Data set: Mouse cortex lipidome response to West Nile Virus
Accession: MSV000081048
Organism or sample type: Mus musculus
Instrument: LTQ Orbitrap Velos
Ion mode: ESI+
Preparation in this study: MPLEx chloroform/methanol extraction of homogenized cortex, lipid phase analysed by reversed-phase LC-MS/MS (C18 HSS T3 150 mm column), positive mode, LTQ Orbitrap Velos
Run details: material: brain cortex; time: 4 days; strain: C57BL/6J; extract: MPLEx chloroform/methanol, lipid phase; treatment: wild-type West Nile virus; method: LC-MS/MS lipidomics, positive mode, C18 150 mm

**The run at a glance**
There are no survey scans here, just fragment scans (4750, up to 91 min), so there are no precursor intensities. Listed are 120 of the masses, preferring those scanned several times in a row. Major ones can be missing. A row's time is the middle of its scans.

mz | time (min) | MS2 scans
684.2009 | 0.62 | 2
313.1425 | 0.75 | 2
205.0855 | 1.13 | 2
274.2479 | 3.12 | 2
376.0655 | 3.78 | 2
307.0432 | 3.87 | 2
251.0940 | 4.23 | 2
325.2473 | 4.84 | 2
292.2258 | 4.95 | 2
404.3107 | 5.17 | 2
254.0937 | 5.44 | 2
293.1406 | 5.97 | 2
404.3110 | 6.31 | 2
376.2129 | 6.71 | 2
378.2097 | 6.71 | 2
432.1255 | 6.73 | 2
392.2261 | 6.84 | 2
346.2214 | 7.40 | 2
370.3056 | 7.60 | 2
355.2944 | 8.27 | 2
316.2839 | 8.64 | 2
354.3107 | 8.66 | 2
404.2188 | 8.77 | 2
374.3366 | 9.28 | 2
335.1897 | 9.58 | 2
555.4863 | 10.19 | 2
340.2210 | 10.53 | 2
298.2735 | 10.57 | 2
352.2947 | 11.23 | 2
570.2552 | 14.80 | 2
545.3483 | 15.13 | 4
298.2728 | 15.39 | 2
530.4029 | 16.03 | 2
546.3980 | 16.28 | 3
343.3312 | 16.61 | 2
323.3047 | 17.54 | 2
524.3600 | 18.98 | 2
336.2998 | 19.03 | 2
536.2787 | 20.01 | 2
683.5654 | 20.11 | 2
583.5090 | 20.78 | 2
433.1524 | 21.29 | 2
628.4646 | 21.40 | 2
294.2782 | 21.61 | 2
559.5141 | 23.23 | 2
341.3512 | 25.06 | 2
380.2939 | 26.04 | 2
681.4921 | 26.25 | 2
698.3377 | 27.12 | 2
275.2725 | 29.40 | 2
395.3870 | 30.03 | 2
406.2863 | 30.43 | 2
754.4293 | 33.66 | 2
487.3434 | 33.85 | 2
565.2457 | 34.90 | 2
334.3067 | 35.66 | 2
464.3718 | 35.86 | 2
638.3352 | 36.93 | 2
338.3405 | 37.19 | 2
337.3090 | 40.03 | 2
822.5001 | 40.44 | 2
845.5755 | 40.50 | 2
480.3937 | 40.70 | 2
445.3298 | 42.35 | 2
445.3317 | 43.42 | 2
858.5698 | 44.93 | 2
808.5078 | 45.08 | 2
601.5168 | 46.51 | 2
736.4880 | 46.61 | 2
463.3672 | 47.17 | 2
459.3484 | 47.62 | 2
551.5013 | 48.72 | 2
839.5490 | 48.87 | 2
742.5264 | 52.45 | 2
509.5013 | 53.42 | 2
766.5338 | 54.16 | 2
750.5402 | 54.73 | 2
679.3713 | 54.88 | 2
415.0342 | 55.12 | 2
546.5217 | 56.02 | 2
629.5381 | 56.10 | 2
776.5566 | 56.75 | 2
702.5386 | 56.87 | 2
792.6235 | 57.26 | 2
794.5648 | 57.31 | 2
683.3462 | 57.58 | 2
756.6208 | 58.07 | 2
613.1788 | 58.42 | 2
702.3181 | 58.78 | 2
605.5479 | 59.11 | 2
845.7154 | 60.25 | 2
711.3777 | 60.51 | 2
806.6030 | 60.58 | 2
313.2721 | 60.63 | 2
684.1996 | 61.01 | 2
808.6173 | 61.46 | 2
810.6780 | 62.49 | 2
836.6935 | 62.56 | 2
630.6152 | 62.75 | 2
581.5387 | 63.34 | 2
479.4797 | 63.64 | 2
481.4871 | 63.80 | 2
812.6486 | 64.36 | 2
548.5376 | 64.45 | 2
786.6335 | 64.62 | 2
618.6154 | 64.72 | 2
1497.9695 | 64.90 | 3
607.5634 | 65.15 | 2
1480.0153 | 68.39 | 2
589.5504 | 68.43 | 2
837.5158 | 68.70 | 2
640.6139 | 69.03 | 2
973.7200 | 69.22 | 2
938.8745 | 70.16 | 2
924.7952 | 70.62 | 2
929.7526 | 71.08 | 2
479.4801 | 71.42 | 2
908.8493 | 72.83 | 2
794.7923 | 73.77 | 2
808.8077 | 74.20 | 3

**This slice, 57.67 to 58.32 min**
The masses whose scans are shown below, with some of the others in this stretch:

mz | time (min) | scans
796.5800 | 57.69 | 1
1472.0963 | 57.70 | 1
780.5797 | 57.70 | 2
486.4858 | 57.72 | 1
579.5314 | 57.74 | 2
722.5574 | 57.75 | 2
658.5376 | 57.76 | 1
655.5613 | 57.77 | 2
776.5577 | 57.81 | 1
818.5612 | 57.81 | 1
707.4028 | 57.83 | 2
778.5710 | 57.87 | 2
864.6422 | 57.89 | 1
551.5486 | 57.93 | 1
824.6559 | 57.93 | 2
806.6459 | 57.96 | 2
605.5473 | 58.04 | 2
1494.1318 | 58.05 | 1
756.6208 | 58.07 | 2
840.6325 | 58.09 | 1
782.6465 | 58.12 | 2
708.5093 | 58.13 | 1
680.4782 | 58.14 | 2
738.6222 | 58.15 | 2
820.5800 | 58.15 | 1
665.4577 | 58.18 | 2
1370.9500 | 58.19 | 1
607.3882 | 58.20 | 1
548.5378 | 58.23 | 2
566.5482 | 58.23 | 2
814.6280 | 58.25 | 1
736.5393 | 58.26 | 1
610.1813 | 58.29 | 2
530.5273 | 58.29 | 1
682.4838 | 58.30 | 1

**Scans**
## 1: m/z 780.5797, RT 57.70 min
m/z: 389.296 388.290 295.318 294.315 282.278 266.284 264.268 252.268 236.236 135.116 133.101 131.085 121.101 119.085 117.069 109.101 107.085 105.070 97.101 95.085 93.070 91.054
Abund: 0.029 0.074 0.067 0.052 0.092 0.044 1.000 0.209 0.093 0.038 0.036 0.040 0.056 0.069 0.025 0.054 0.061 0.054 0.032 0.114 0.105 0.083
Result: Low-mass fragments fit 121.101 C9H13+, 119.085 C9H11+, 109.101 C8H13+, 107.085 C8H11+, 105.070 C8H9+, 95.085 C7H11+, 93.070 C7H9+, 91.054 C7H7+.

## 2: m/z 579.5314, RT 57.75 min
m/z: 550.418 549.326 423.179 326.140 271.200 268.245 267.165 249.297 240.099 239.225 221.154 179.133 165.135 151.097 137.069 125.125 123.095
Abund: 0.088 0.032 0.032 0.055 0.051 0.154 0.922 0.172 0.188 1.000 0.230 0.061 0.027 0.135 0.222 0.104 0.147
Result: Ion formula C37H71O4+; adduct and structure open. A better scan would help confirm this.

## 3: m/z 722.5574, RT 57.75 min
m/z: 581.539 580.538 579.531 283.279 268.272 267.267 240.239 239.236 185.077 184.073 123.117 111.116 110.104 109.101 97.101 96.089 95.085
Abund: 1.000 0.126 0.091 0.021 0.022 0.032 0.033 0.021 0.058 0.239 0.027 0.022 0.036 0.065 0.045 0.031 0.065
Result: Mass differences fit C2H8NO4P to 581.539. Low-mass fragments fit 109.101 C8H13+, 95.085 C7H11+.

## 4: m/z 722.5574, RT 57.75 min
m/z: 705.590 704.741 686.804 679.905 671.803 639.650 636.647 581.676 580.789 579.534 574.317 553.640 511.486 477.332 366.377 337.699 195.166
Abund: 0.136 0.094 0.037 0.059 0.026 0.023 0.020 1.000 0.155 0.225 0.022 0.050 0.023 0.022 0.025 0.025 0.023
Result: Best ion formula, uncertain: C39H79NO8P+. The selected precursor is its M+2 isotope peak.

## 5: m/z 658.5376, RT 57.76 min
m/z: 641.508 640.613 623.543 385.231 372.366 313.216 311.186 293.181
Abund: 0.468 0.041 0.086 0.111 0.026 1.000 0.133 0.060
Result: Best ion formula, uncertain: C41H72NO5+. A better scan would help confirm this. (p = 0.78).
Peaks: 311.186: C17H27O5+; 313.216: C21H29O2+

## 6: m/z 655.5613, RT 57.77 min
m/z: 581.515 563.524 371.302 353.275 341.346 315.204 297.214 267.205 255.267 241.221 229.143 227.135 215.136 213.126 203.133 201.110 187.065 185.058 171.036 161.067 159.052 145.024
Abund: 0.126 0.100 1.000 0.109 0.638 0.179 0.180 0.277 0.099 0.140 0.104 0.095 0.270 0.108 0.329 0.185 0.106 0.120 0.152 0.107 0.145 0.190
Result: Ion formula C43H75O4+; adduct and structure open. A better scan would help confirm this. Much of the strong signal is not assigned to this ion.

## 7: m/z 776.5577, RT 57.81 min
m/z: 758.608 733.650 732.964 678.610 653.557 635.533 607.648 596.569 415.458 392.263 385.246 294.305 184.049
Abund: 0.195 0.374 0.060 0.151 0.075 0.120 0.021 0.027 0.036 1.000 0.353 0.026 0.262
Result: Best ion formula, uncertain: C45H79NO7P+. A better scan would help confirm this.

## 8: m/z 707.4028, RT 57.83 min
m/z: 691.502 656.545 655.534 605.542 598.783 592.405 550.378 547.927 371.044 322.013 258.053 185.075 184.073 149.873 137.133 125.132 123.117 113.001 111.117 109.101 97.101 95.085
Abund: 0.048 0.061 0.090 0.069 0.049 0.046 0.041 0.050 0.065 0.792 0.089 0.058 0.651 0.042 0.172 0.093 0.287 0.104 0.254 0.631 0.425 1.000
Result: Low-mass fragments fit 137.133 C10H17+, 125.132 C9H17+, 123.117 C9H15+, 111.117 C8H15+, 109.101 C8H13+, 97.101 C7H13+, 95.085 C7H11+.

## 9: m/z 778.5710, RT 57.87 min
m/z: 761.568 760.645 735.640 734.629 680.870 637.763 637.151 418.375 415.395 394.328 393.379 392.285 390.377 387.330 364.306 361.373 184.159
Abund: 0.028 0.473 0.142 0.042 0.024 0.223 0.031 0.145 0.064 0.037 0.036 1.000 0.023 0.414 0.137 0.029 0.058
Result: Best ion formula, uncertain: C45H81NO7P+.

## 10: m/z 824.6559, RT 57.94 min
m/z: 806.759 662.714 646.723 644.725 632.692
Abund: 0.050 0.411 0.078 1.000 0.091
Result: Best ion formula, uncertain: C48H90NO9+. Another ion of the same compound would help confirm this. Much of the strong signal is not assigned to this ion.

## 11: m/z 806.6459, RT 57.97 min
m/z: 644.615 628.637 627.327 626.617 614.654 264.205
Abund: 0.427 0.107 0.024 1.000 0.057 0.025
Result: Ion formula C48H88NO8+; adduct and structure open. A better scan would help confirm this.

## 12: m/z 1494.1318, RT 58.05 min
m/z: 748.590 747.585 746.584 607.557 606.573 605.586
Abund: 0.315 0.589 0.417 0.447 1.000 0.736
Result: Best ion formula, uncertain: C83H163O17P2+. Much of the strong signal is not assigned to this ion.

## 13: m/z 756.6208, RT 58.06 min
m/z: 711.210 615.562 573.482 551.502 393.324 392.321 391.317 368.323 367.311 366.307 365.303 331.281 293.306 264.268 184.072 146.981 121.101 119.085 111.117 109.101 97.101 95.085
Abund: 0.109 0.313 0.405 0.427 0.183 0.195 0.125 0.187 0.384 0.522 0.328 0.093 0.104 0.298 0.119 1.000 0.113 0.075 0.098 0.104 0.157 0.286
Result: Low-mass fragments fit 121.101 C9H13+, 119.085 C9H11+, 111.117 C8H15+, 109.101 C8H13+, 97.101 C7H13+, 95.085 C7H11+.

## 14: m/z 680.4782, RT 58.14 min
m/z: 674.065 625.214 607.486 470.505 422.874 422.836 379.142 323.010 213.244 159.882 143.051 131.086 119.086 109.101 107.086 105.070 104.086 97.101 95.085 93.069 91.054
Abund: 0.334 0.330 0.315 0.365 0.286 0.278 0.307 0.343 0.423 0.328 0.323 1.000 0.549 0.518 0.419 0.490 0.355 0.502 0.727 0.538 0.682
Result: Best ion formula, uncertain: C42H67NO4P+. Another ion of the same compound would help confirm this. (p = 0.89).
Peaks: 91.054: C7H7+; 93.069: C7H9+; 95.085: C7H11+; 97.101: C7H13+; 105.070: C8H9+; 107.086: C8H11+; 109.101: C8H13+; 119.086: C9H11+; 131.086: C10H11+

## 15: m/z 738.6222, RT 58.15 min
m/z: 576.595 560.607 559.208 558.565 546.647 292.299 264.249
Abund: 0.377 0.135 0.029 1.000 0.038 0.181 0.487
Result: Ion formula C44H84NO7+; adduct and structure open. A better scan would help confirm this.

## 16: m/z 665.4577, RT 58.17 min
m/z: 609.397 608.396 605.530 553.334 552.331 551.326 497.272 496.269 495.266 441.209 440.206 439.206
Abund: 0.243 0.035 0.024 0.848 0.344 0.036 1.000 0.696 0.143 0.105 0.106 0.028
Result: Best ion formula, uncertain: C42H64O4P+. The selected precursor is its M+2 isotope peak.

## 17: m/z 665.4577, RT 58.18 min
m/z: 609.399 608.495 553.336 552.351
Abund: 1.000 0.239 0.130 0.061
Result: Best ion formula, uncertain: C42H64O4P+. The selected precursor is its M+2 isotope peak.

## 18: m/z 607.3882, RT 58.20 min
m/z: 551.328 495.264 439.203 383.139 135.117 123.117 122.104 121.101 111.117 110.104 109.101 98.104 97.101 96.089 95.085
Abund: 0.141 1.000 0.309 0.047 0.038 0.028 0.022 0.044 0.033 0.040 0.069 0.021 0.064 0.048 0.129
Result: C38H56O4P+; most likely C38H55O4P as [M+H]+. No structure assigned. (p = 0.81).
Peaks: 95.085: C7H11+; 97.101: C7H13+; 109.101: C8H13+; 121.101: C9H13+; 383.139: C22H24O4P+; 439.203: C26H32O4P+; 495.264: C30H40O4P+; 551.328: C34H48O4P+ loss of C4H8
Chance of each structure for C38H55O4P [M+H]+: CC(C)(C)c1ccc(OP(=O)(Oc2ccc(C(C)(C)C)cc2C(C)(C)C)Oc2ccc(C(C)(C)C)cc2C(C)(C)C)cc1 (in silico): 15%; (2-tert-butylphenyl) bis(2,4-ditert-butylphenyl) phosphate, CC(C)(C)c1ccc(OP(=O)(Oc2ccccc2C(C)(C)C)Oc2ccc(C(C)(C)C)cc2C(C)(C)C)c(C(C)(C)C)c1: 6%; none of these: 79%

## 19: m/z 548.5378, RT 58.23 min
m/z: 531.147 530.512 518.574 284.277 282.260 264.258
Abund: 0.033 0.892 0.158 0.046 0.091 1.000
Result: Ion formula C36H70NO2+; adduct and structure open. A better scan would help confirm this. Much of the strong signal is not assigned to this ion.

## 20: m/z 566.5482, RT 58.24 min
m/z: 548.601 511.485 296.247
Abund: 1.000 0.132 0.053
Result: Best ion formula, uncertain: C36H72NO3+.

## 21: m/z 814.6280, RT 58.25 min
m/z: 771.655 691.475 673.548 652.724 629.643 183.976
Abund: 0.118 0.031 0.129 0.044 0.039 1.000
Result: Best ion formula, uncertain: C46H89NO8P+. A better scan would help confirm this. (p = 0.70)

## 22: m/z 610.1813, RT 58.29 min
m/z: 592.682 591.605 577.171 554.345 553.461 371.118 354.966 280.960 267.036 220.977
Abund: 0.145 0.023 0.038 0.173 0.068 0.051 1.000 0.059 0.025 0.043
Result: Likely siloxane background ion. A better scan would help confirm this. (p = 0.93)

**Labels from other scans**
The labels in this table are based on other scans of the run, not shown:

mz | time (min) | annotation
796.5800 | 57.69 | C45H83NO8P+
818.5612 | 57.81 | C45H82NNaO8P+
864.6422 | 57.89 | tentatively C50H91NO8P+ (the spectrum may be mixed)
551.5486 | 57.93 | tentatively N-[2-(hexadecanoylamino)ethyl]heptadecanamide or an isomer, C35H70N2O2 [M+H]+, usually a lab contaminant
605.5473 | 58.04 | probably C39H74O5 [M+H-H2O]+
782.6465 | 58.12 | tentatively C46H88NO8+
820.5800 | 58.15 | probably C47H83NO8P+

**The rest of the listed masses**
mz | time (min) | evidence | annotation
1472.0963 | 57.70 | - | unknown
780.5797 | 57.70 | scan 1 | unknown
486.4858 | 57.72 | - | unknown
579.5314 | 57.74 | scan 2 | probably C37H71O4+
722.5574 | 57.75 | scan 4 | perhaps an isotope peak of C39H79NO8P+
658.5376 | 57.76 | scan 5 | tentatively C41H72NO5+
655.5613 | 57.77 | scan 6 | probably C43H75O4+ (the spectrum may be mixed)
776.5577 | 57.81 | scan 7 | tentatively C45H79NO7P+
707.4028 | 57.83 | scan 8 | unknown
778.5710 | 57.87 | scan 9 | tentatively C45H81NO7P+
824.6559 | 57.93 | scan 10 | tentatively C48H90NO9+ (the spectrum may be mixed)
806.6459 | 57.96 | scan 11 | probably C48H88NO8+
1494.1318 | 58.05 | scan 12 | tentatively C83H163O17P2+ (the spectrum may be mixed)
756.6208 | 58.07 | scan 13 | unknown
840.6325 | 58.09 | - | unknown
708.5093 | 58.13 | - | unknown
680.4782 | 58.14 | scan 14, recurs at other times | tentatively C42H67NO4P+ (perhaps background, or a peak's tail)
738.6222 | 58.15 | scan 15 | probably C44H84NO7+
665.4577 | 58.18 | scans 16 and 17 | perhaps an isotope peak of C42H64O4P+
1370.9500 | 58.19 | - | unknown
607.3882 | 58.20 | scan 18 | probably C38H55O4P [M+H]+
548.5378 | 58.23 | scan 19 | probably C36H70NO2+ (the spectrum may be mixed)
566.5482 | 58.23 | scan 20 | tentatively C36H72NO3+
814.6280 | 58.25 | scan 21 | tentatively C46H89NO8P+
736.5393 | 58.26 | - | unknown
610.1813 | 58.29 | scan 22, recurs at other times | probably a siloxane background ion (perhaps background, or a peak's tail)
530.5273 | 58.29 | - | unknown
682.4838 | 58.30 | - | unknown